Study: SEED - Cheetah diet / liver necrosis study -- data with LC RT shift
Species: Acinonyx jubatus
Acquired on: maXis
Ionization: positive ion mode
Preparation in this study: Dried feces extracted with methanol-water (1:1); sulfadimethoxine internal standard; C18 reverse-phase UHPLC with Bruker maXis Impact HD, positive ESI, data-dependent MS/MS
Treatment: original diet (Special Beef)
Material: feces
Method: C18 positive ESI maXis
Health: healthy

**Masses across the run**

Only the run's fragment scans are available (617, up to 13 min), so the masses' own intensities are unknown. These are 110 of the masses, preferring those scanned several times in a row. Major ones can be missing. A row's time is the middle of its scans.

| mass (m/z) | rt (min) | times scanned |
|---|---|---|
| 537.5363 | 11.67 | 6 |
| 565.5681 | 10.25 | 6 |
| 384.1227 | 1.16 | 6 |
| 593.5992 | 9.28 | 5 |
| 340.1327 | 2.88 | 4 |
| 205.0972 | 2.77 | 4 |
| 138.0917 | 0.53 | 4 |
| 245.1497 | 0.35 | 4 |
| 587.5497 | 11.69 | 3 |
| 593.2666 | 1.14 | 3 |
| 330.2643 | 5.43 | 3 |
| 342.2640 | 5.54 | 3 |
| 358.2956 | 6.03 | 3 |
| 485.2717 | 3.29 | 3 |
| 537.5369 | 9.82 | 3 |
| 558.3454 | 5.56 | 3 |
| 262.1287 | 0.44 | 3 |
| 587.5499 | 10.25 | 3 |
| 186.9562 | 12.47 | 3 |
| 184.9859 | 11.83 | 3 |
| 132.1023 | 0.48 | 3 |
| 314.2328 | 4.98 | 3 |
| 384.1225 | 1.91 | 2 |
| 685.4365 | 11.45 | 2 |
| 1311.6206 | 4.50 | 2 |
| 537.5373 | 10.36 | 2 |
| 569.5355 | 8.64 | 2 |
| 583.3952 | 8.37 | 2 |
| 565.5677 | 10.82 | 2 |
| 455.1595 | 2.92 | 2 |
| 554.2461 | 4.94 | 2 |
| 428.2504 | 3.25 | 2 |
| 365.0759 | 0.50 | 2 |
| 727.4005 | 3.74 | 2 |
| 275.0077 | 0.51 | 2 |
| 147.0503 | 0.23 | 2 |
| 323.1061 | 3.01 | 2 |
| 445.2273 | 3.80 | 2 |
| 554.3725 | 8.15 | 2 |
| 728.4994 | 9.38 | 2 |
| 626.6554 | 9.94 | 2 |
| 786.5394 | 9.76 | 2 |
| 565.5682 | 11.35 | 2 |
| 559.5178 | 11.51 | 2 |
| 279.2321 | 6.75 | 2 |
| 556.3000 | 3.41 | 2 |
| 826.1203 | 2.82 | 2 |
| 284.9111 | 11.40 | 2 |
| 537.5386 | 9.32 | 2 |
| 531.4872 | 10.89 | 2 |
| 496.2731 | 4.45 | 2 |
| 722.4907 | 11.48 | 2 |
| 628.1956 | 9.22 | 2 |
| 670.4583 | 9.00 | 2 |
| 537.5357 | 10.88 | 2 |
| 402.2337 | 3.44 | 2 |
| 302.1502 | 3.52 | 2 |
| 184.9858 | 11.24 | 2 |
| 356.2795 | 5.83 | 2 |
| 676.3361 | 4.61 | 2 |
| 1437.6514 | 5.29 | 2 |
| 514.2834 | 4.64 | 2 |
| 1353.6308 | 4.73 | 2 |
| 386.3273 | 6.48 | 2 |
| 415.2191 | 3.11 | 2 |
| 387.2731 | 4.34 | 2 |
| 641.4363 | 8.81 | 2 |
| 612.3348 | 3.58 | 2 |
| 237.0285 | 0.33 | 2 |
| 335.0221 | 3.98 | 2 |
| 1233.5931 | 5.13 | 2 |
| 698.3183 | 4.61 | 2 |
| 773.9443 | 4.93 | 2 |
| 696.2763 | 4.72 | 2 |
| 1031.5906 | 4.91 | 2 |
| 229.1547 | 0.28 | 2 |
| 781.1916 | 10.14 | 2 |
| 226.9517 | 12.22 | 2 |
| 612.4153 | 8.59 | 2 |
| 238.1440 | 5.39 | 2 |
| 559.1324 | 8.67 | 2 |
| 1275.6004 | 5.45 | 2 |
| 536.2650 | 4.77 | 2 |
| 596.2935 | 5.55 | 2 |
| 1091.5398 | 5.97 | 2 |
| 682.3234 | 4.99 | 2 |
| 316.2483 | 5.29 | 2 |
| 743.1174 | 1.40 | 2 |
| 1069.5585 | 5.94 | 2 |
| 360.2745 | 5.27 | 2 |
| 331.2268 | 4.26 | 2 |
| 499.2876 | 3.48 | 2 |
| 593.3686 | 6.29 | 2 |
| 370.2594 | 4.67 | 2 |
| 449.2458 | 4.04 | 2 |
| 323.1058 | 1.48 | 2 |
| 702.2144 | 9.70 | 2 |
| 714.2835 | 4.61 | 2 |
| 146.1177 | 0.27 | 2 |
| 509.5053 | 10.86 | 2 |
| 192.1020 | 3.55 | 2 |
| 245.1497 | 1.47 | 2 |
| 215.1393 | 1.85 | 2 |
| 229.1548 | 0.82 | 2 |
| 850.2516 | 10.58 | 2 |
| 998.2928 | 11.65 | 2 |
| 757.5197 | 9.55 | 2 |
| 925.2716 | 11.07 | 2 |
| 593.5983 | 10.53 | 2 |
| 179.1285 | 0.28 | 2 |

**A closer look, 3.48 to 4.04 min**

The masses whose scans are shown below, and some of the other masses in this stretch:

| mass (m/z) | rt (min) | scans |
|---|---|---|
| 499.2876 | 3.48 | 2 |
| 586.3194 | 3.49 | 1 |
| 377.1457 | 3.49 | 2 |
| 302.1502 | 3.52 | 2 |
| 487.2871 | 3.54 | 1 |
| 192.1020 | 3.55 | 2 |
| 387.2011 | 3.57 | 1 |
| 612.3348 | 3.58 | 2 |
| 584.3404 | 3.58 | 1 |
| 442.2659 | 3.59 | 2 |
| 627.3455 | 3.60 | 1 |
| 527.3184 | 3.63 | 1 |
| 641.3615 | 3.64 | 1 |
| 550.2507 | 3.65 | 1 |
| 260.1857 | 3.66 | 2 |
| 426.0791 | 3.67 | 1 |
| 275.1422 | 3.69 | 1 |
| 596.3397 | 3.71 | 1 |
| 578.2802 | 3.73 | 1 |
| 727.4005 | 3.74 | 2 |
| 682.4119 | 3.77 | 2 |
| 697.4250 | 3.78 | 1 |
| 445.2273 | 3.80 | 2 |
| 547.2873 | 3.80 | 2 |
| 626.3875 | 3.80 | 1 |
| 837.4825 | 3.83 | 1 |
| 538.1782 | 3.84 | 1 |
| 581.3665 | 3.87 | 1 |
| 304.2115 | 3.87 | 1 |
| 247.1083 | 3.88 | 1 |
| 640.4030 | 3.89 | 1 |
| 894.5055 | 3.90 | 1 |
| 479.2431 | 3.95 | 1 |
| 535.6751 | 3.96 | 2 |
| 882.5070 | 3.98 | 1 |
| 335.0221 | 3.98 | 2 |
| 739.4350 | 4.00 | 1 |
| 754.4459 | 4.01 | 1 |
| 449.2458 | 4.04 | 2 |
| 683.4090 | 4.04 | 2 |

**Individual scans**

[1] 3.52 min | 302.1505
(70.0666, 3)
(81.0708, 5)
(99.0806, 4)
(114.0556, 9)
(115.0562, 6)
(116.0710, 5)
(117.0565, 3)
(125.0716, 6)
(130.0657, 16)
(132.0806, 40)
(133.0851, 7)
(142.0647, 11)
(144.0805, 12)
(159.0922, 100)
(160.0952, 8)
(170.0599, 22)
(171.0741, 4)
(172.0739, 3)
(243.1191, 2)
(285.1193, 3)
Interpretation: C16H19N3O3, [M+H]+: trp-pro or an isomer (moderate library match). NC(Cc1c[nH]c2ccccc12)C(=O)N1CCCC1C(=O)O.
Peak formulas, by exact mass:
  m/z 132.0806 C9H10N+
  m/z 144.0805 C10H10N+
  m/z 159.0922 C10H11N2+
  m/z 170.0599 C11H8NO+

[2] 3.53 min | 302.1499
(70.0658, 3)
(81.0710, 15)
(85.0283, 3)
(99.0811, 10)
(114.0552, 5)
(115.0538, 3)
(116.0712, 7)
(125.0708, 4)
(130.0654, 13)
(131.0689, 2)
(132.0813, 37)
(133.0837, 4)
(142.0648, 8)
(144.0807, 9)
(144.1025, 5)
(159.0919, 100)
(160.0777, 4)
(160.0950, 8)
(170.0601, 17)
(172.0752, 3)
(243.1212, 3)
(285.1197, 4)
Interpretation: Likely trp-pro, NC(Cc1c[nH]c2ccccc12)C(=O)N1CCCC1C(=O)O or a close isomer (C16H19N3O3, [M+H]+). (p = 0.83). Likely class: Carboxylic acids and derivatives.
Peak formulas, by exact mass:
  m/z 81.0710 C6H9+
  m/z 99.0811 C6H11O+
  m/z 114.0552 C5H8NO2+
  m/z 116.0712 C5H10NO2+
  m/z 125.0708 C6H9N2O+
  m/z 130.0654 C9H8N+
  m/z 132.0813 C9H10N+
  m/z 142.0648 C10H8N+
  m/z 144.0807 C10H10N+
  m/z 144.1025 C7H14NO2+
  m/z 159.0919 C10H11N2+
  m/z 170.0601 C11H8NO+

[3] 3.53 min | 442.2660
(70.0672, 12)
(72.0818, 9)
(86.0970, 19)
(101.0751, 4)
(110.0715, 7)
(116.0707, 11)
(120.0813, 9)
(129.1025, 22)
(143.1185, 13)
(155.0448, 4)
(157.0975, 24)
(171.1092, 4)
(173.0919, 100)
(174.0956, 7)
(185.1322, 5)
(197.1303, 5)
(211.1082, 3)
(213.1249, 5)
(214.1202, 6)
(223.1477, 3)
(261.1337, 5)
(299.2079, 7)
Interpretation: C20H36N5O6+; most likely C20H35N5O6 as [M+H]+. No structure assigned. (p = 0.92).
Peak formulas, by exact mass:
  m/z 72.0818 C4H10N+
  m/z 86.0970 C5H12N+
  m/z 110.0715 C5H8N3+
  m/z 116.0707 C5H10NO2+
  m/z 120.0813 C8H10N+
  m/z 129.1025 C6H13N2O+
  m/z 143.1185 C7H15N2O+
  m/z 157.0975 C7H13N2O2+
  m/z 173.0919 C7H13N2O3+
  m/z 185.1322 C14H17+
  m/z 261.1337 C12H21O6+
  m/z 299.2079 C14H27N4O3+

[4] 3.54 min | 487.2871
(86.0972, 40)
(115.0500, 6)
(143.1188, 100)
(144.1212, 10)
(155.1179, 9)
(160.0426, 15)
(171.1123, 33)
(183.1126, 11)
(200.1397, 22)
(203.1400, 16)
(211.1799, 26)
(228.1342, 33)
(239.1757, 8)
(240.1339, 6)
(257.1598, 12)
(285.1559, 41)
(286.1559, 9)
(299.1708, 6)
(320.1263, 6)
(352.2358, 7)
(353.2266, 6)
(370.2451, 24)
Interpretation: C21H39N6O7+; most likely C21H38N6O7 as [M+H]+. No structure assigned. (p = 0.85). Likely class: Polypeptides.
Peak formulas, by exact mass:
  m/z 86.0972 C5H12N+
  m/z 115.0500 C4H7N2O2+
  m/z 143.1188 C7H15N2O+
  m/z 155.1179 C8H15N2O+
  m/z 171.1123 C8H15N2O2+
  m/z 183.1126 C9H15N2O2+
  m/z 200.1397 C9H18N3O2+
  m/z 203.1400 C9H19N2O3+
  m/z 228.1342 C10H18N3O3+
  m/z 239.1757 C13H23N2O2+
  m/z 240.1339 C11H18N3O3+
  m/z 285.1559 C12H21N4O4+
  m/z 352.2358 C17H30N5O3+
  m/z 370.2451 C17H32N5O4+

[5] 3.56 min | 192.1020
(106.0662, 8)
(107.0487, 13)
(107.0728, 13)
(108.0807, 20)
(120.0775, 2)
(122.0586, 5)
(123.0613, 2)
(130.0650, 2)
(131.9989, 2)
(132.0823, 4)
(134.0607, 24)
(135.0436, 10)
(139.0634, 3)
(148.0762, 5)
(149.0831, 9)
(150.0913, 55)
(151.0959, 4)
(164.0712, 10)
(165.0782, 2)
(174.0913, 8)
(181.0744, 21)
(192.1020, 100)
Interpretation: Composition C11H14NO2+; not identified further. (p = 1.00). Likely class: Pyridines and derivatives.
Peak formulas, by exact mass:
  m/z 106.0662 C7H8N+
  m/z 107.0487 C7H7O+
  m/z 107.0728 C7H9N+•
  m/z 108.0807 C7H10N+
  m/z 134.0607 C8H8NO+
  m/z 135.0436 C8H7O2+
  m/z 148.0762 C9H10NO+
  m/z 149.0831 C9H11NO+•
  m/z 150.0913 C9H12NO+
  m/z 164.0712 C9H10NO2+
  m/z 174.0913 C11H12NO+
  m/z 192.1020 precursor

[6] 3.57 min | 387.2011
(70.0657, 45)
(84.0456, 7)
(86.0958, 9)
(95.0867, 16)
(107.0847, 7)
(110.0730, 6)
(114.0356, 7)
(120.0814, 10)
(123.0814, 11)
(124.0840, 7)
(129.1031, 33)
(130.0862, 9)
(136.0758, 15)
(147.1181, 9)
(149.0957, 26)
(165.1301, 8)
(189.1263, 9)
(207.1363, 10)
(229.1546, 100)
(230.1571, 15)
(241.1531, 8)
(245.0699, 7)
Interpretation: Fragments with one fitting formula: 136.0758 C8H10NO+, 130.0862 C6H12NO2+, 120.0814 C8H10N+, 70.0657 C4H8N+. Commonly read as 136.0758 (tyrosine immonium), 70.0657 (proline immonium), though other structures fit.

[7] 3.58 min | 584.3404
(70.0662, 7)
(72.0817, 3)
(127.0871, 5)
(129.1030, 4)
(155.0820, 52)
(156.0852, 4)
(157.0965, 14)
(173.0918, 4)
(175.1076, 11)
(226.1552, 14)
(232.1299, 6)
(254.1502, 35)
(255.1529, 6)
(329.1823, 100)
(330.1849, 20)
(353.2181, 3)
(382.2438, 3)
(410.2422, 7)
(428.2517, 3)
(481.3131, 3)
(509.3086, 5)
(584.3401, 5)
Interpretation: C26H46N7O8+; most likely C26H45N7O8 as [M+H]+. No structure assigned. (p = 0.89). Likely class: Polypeptides.
Peak formulas, by exact mass:
  m/z 70.0662 C4H8N+
  m/z 127.0871 C6H11N2O+
  m/z 155.0820 C7H11N2O2+
  m/z 173.0918 C7H13N2O3+
  m/z 175.1076 C7H15N2O3+
  m/z 226.1552 C11H20N3O2+
  m/z 232.1299 C9H18N3O4+
  m/z 254.1502 C12H20N3O3+
  m/z 329.1823 C14H25N4O5+
  m/z 509.3086 C24H41N6O6+
  m/z 584.3401 precursor
Chance of each structure for C26H45N7O8 [M+H]+:
  CC(C)C(NC(=O)CNC(=O)C1CCCN1C(=O)C(NC(=O)C(NC(=O)CN)C(C)C)C(C)C)C(=O)NCC(=O)O (in silico) 15%
  other 85%

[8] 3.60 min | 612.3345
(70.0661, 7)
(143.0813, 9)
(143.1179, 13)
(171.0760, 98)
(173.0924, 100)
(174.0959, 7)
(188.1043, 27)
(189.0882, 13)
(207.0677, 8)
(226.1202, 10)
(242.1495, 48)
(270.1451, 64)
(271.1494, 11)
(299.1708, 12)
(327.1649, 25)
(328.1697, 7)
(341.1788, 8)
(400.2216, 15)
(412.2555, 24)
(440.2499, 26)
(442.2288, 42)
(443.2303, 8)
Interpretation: Ion formula probably C27H46N7O9+. Another ion of the same compound would help confirm this. (p = 0.63).
Peak formulas, by exact mass:
  m/z 70.0661 C4H8N+
  m/z 143.0813 C6H11N2O2+
  m/z 143.1179 C7H15N2O+
  m/z 171.0760 C7H11N2O3+
  m/z 173.0924 C7H13N2O3+
  m/z 207.0677 C12H7N4+
  m/z 270.1451 C12H20N3O4+
  m/z 299.1708 C12H27O8+
  m/z 327.1649 C13H27O9+
  m/z 341.1788 C10H25N6O7+
  m/z 440.2499 C20H34N5O6+

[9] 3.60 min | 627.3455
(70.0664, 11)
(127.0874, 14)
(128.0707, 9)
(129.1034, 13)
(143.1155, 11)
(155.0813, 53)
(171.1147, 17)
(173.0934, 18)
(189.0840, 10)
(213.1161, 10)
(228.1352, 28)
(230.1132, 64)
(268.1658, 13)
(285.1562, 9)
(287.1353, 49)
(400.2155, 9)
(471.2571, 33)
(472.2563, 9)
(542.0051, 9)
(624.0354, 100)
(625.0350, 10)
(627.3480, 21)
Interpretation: Fragments with one fitting formula: 128.0707 C6H10NO2+.

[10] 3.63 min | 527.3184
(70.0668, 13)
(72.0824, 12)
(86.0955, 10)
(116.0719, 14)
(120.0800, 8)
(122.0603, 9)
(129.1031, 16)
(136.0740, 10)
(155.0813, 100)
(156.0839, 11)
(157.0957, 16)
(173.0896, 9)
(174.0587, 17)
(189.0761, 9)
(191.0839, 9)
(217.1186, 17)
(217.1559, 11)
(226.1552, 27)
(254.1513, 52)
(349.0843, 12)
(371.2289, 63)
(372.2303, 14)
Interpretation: C24H43N6O7+; most likely C24H42N6O7 as [M+H]+. No structure assigned. This scan alone may not settle the call. (p = 0.82).
Peak formulas, by exact mass:
  m/z 120.0800 C8H10N+
  m/z 122.0603 C7H8NO+
  m/z 129.1031 C6H13N2O+
  m/z 155.0813 C7H11N2O2+
  m/z 189.0761 C8H13O5+
  m/z 217.1186 C9H17N2O4+
  m/z 217.1559 C10H21N2O3+
  m/z 226.1552 C11H20N3O2+
  m/z 254.1513 C12H20N3O3+
  m/z 371.2289 C17H31N4O5+
Chance of each structure for C24H42N6O7 [M+H]+:
  CC(C)C(NC(=O)CN)C(=O)NCC(=O)NC(C(=O)NC(C(=O)N1CCCC1C(=O)O)C(C)C)C(C)C (in silico) 12%
  other 88%

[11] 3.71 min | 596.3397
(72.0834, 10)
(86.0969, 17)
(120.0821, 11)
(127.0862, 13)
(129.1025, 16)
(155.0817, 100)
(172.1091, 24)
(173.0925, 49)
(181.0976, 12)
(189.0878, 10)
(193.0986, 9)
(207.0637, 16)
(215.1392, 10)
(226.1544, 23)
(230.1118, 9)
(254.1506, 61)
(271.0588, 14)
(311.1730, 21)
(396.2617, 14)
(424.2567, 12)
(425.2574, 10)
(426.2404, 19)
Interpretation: Ion formula probably C27H46N7O8+. (p = 0.52).
Peak formulas, by exact mass:
  m/z 86.0969 C5H12N+
  m/z 127.0862 C6H11N2O+
  m/z 129.1025 C6H13N2O+
  m/z 155.0817 C7H11N2O2+
  m/z 172.1091 C7H14N3O2+
  m/z 173.0925 C7H13N2O3+
  m/z 181.0976 C9H13N2O2+
  m/z 207.0637 C7H7N6O2+
  m/z 215.1392 C10H19N2O3+
  m/z 226.1544 C9H18N6O+•
  m/z 254.1506 C12H20N3O3+
  m/z 271.0588 C11H7N6O3+
  m/z 311.1730 C16H25NO5+•
  m/z 396.2617 C19H34N5O4+
  m/z 424.2567 C20H34N5O5+
  m/z 426.2404 C24H32N3O4+
Chance of each structure for C27H45N7O8 [M+H]+:
  CC1NC(=O)C(CO)NC(=O)C(C)(C)NC(=O)C(C(C)C)NC(=O)CNC(=O)C2CCCN2C(=O)C(C(C)C)NC1=O (in silico) 6%
  CC(C)CC(NC(=O)C(NC(=O)CNC(=O)CNC(=O)C1CCCN1)C(C)C)C(=O)N1CCCC1C(=O)NCC(=O)O 4%
  other 90%

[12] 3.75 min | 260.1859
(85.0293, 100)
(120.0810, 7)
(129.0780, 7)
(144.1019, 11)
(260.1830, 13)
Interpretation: Composition C13H26NO4+; not identified further. (p = 0.97). Likely class: Fatty Acyls.
Peak formulas, by exact mass:
  m/z 85.0293 C4H5O2+
  m/z 120.0810 C8H10N+
  m/z 144.1019 C7H14NO2+

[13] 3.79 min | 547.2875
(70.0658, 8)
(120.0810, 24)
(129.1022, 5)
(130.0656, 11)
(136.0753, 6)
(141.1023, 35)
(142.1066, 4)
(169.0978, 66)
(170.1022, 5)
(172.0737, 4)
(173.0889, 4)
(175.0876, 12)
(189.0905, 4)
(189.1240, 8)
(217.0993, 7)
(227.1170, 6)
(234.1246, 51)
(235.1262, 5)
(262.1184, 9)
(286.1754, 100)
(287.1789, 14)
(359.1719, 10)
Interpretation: C26H39N6O7+; most likely C26H38N6O7 as [M+H]+. No structure assigned. (p = 0.98). Likely class: Polypeptides.
Peak formulas, by exact mass:
  m/z 70.0658 C4H8N+
  m/z 120.0810 C8H10N+
  m/z 129.1022 C6H13N2O+
  m/z 130.0656 C9H8N+
  m/z 136.0753 C8H10NO+
  m/z 141.1023 C7H13N2O+
  m/z 169.0978 C8H13N2O2+
  m/z 175.0876 C10H11N2O+
  m/z 189.1240 C8H17N2O3+
  m/z 234.1246 C12H16N3O2+
  m/z 262.1184 C13H16N3O3+
  m/z 286.1754 C11H22N6O3+•
  m/z 359.1719 C18H23N4O4+
Chance of each structure for C26H38N6O7 [M+H]+:
  CC(NC(=O)C1CCCN1C(=O)C(Cc1ccccc1)NC(=O)C(N)CC(N)=O)C(=O)NC(C(=O)O)C(C)C (in silico) 23%
  other 77%

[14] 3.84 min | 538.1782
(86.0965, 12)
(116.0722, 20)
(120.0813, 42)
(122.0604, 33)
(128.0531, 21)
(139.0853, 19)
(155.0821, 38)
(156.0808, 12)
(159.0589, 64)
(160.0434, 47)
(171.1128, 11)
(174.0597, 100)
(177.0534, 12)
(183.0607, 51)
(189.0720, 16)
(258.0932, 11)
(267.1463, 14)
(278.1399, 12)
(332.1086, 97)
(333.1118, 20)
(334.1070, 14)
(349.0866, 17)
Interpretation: C23H32N5O6S2+; most likely C23H31N5O6S2 as [M+H]+. No structure assigned. (p = 0.89).
Peak formulas, by exact mass:
  m/z 86.0965 C5H12N+
  m/z 120.0813 C8H10N+
  m/z 122.0604 C7H8NO+
  m/z 128.0531 C6H10NS+
  m/z 139.0853 C5H9N5+•
  m/z 155.0821 C7H11N2O2+
  m/z 156.0808 C11H10N+
  m/z 159.0589 C6H11N2OS+
  m/z 160.0434 C6H10NO2S+
  m/z 171.1128 C8H15N2O2+
  m/z 177.0534 C8H7N3O2+•
  m/z 183.0607 C4H11N2O6+
  m/z 267.1463 C12H19N4O3+
  m/z 349.0866 C16H17N2O5S+
Chance of each structure for C23H31N5O6S2 [M+H]+:
  CC1(C)SC(CNC(=O)C2N3C(=O)C(NC(=O)C(N)c4ccc(O)cc4)C3SC2(C)C)NC1C(=O)O (in silico) 23%
  other 77%

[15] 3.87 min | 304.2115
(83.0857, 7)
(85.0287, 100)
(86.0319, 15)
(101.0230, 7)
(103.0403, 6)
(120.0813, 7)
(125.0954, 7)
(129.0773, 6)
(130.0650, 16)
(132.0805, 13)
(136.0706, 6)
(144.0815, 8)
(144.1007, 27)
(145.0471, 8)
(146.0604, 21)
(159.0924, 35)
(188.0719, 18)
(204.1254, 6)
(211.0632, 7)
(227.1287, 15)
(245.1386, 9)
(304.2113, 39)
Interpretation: Tentatively the lipid CAR 8:0;O (C15H29NO5, [M+H]+). (p = 0.70).
Peak formulas, by exact mass:
  m/z 83.0857 C6H11+
  m/z 85.0287 C4H5O2+
  m/z 101.0230 C4H5O3+
  m/z 120.0813 C8H10N+
  m/z 125.0954 C8H13O+
  m/z 130.0650 C9H8N+
  m/z 132.0805 C9H10N+
  m/z 144.0815 C10H10N+
  m/z 146.0604 C9H8NO+
  m/z 227.1287 C12H19O4+
  m/z 245.1386 C12H21O5+
  m/z 304.2113 precursor

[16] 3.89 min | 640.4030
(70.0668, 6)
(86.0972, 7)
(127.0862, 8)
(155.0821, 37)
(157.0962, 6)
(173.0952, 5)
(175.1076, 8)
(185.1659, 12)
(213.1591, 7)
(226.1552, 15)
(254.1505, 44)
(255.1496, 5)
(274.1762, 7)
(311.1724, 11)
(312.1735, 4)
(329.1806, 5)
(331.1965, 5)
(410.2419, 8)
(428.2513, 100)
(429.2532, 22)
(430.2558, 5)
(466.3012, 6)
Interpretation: C30H54N7O8+; most likely C30H53N7O8 as [M+H]+. No structure assigned. (p = 0.88). Likely class: Polypeptides.
Peak formulas, by exact mass:
  m/z 86.0972 C5H12N+
  m/z 127.0862 C6H11N2O+
  m/z 155.0821 C7H11N2O2+
  m/z 175.1076 C7H15N2O3+
  m/z 185.1659 C10H21N2O+
  m/z 226.1552 C11H20N3O2+
  m/z 254.1505 C12H20N3O3+
  m/z 255.1496 C16H19N2O+
  m/z 274.1762 C12H24N3O4+
  m/z 311.1724 C14H23N4O4+
  m/z 428.2513 C19H34N5O6+

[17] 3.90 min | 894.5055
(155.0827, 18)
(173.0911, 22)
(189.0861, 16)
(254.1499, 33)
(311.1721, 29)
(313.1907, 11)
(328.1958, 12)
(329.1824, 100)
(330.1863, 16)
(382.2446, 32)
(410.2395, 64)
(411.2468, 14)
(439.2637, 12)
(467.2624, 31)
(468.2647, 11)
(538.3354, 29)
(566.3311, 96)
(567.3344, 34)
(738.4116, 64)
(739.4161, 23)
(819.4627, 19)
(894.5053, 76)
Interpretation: Unassigned.

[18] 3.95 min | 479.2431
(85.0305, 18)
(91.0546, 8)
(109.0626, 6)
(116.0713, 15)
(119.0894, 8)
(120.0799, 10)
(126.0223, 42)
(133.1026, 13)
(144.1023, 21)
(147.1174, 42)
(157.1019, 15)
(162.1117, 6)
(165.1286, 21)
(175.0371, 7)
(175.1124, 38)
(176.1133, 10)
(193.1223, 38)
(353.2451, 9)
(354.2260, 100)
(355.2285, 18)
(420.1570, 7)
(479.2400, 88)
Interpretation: Fragments with one fitting formula: 157.1019 C12H13+, 147.1174 C11H15+, 144.1023 C7H14NO2+, 116.0713 C5H10NO2+, 91.0546 C7H7+.

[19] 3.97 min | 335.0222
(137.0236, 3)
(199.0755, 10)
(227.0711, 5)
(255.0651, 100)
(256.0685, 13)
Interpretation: Composition C15H11O7S+; not identified further. (p = 0.99). Likely class: Isoflavonoids.
Peak formulas, by exact mass:
  m/z 199.0755 C13H11O2+
  m/z 227.0711 C14H11O3+
  m/z 255.0651 C15H11O4+

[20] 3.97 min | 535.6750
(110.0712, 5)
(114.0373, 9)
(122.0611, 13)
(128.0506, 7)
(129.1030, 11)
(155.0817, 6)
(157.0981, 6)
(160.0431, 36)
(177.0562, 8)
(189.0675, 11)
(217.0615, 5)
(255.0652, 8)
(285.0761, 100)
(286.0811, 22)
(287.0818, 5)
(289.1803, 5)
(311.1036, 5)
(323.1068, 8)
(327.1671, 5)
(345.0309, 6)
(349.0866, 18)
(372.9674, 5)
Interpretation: Fragments with one fitting formula: 155.0817 C7H11N2O2+, 129.1030 C6H13N2O+.

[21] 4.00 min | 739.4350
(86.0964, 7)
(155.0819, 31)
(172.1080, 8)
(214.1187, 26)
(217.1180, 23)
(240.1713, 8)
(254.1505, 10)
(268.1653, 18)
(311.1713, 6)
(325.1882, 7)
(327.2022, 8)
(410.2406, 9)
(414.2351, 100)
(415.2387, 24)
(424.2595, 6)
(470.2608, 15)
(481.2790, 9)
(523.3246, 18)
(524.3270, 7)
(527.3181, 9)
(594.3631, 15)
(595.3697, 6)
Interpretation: Fragments with one fitting formula: 172.1080 C7H14N3O2+, 155.0819 C7H11N2O2+, 86.0964 C5H12N+.

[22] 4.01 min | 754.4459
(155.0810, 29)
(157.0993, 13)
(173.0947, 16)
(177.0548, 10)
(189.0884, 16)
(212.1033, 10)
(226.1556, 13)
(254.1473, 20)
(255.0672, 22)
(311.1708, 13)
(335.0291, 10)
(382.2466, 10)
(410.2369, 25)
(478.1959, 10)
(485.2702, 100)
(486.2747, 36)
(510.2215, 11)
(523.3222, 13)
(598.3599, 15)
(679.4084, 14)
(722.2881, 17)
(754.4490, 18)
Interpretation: Not annotated.

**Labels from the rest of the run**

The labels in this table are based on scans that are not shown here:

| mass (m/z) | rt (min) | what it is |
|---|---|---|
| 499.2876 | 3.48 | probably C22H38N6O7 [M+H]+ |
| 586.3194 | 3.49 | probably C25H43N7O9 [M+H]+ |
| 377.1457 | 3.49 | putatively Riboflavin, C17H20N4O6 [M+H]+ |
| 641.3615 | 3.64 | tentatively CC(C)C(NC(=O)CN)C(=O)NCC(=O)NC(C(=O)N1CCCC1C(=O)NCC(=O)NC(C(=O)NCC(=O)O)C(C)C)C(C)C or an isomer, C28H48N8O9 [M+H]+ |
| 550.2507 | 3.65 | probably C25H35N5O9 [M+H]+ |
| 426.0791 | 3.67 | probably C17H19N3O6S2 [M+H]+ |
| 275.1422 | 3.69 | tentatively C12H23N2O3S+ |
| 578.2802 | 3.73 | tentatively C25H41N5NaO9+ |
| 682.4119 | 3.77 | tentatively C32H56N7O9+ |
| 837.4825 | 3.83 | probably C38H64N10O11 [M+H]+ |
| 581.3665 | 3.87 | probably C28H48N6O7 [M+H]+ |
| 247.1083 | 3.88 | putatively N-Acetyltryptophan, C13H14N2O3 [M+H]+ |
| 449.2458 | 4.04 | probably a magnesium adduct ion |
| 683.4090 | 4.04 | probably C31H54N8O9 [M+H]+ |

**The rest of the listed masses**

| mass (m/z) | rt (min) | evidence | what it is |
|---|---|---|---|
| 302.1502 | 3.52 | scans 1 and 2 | likely trp-pro or an isomer, C16H19N3O3 [M+H]+ |
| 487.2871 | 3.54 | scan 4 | probably C21H38N6O7 [M+H]+ |
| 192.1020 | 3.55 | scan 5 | C11H14NO2+ |
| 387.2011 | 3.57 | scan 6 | unassigned |
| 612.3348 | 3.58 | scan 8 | tentatively C27H46N7O9+ |
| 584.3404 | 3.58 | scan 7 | probably C26H45N7O8 [M+H]+ |
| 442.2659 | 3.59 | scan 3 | probably C20H35N5O6 [M+H]+ |
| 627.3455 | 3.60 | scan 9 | unassigned |
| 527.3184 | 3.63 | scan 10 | probably C24H42N6O7 [M+H]+ |
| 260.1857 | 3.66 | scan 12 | C13H26NO4+ |
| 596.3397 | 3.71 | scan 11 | tentatively C27H46N7O8+ |
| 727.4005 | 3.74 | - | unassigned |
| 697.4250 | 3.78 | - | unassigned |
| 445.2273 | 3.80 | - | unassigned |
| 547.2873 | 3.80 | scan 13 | probably C26H38N6O7 [M+H]+ |
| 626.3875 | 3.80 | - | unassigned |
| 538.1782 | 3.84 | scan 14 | probably C23H31N5O6S2 [M+H]+ |
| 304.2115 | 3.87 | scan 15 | tentatively CAR 8:0;O, C15H29NO5 [M+H]+ |
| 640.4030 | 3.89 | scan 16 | probably C30H53N7O8 [M+H]+ |
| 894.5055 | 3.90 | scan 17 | unassigned |
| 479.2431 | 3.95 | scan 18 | unassigned |
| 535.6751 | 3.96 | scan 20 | unassigned |
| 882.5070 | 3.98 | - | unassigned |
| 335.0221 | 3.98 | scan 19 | C15H11O7S+ |
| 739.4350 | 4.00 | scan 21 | unassigned |
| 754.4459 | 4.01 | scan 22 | unassigned |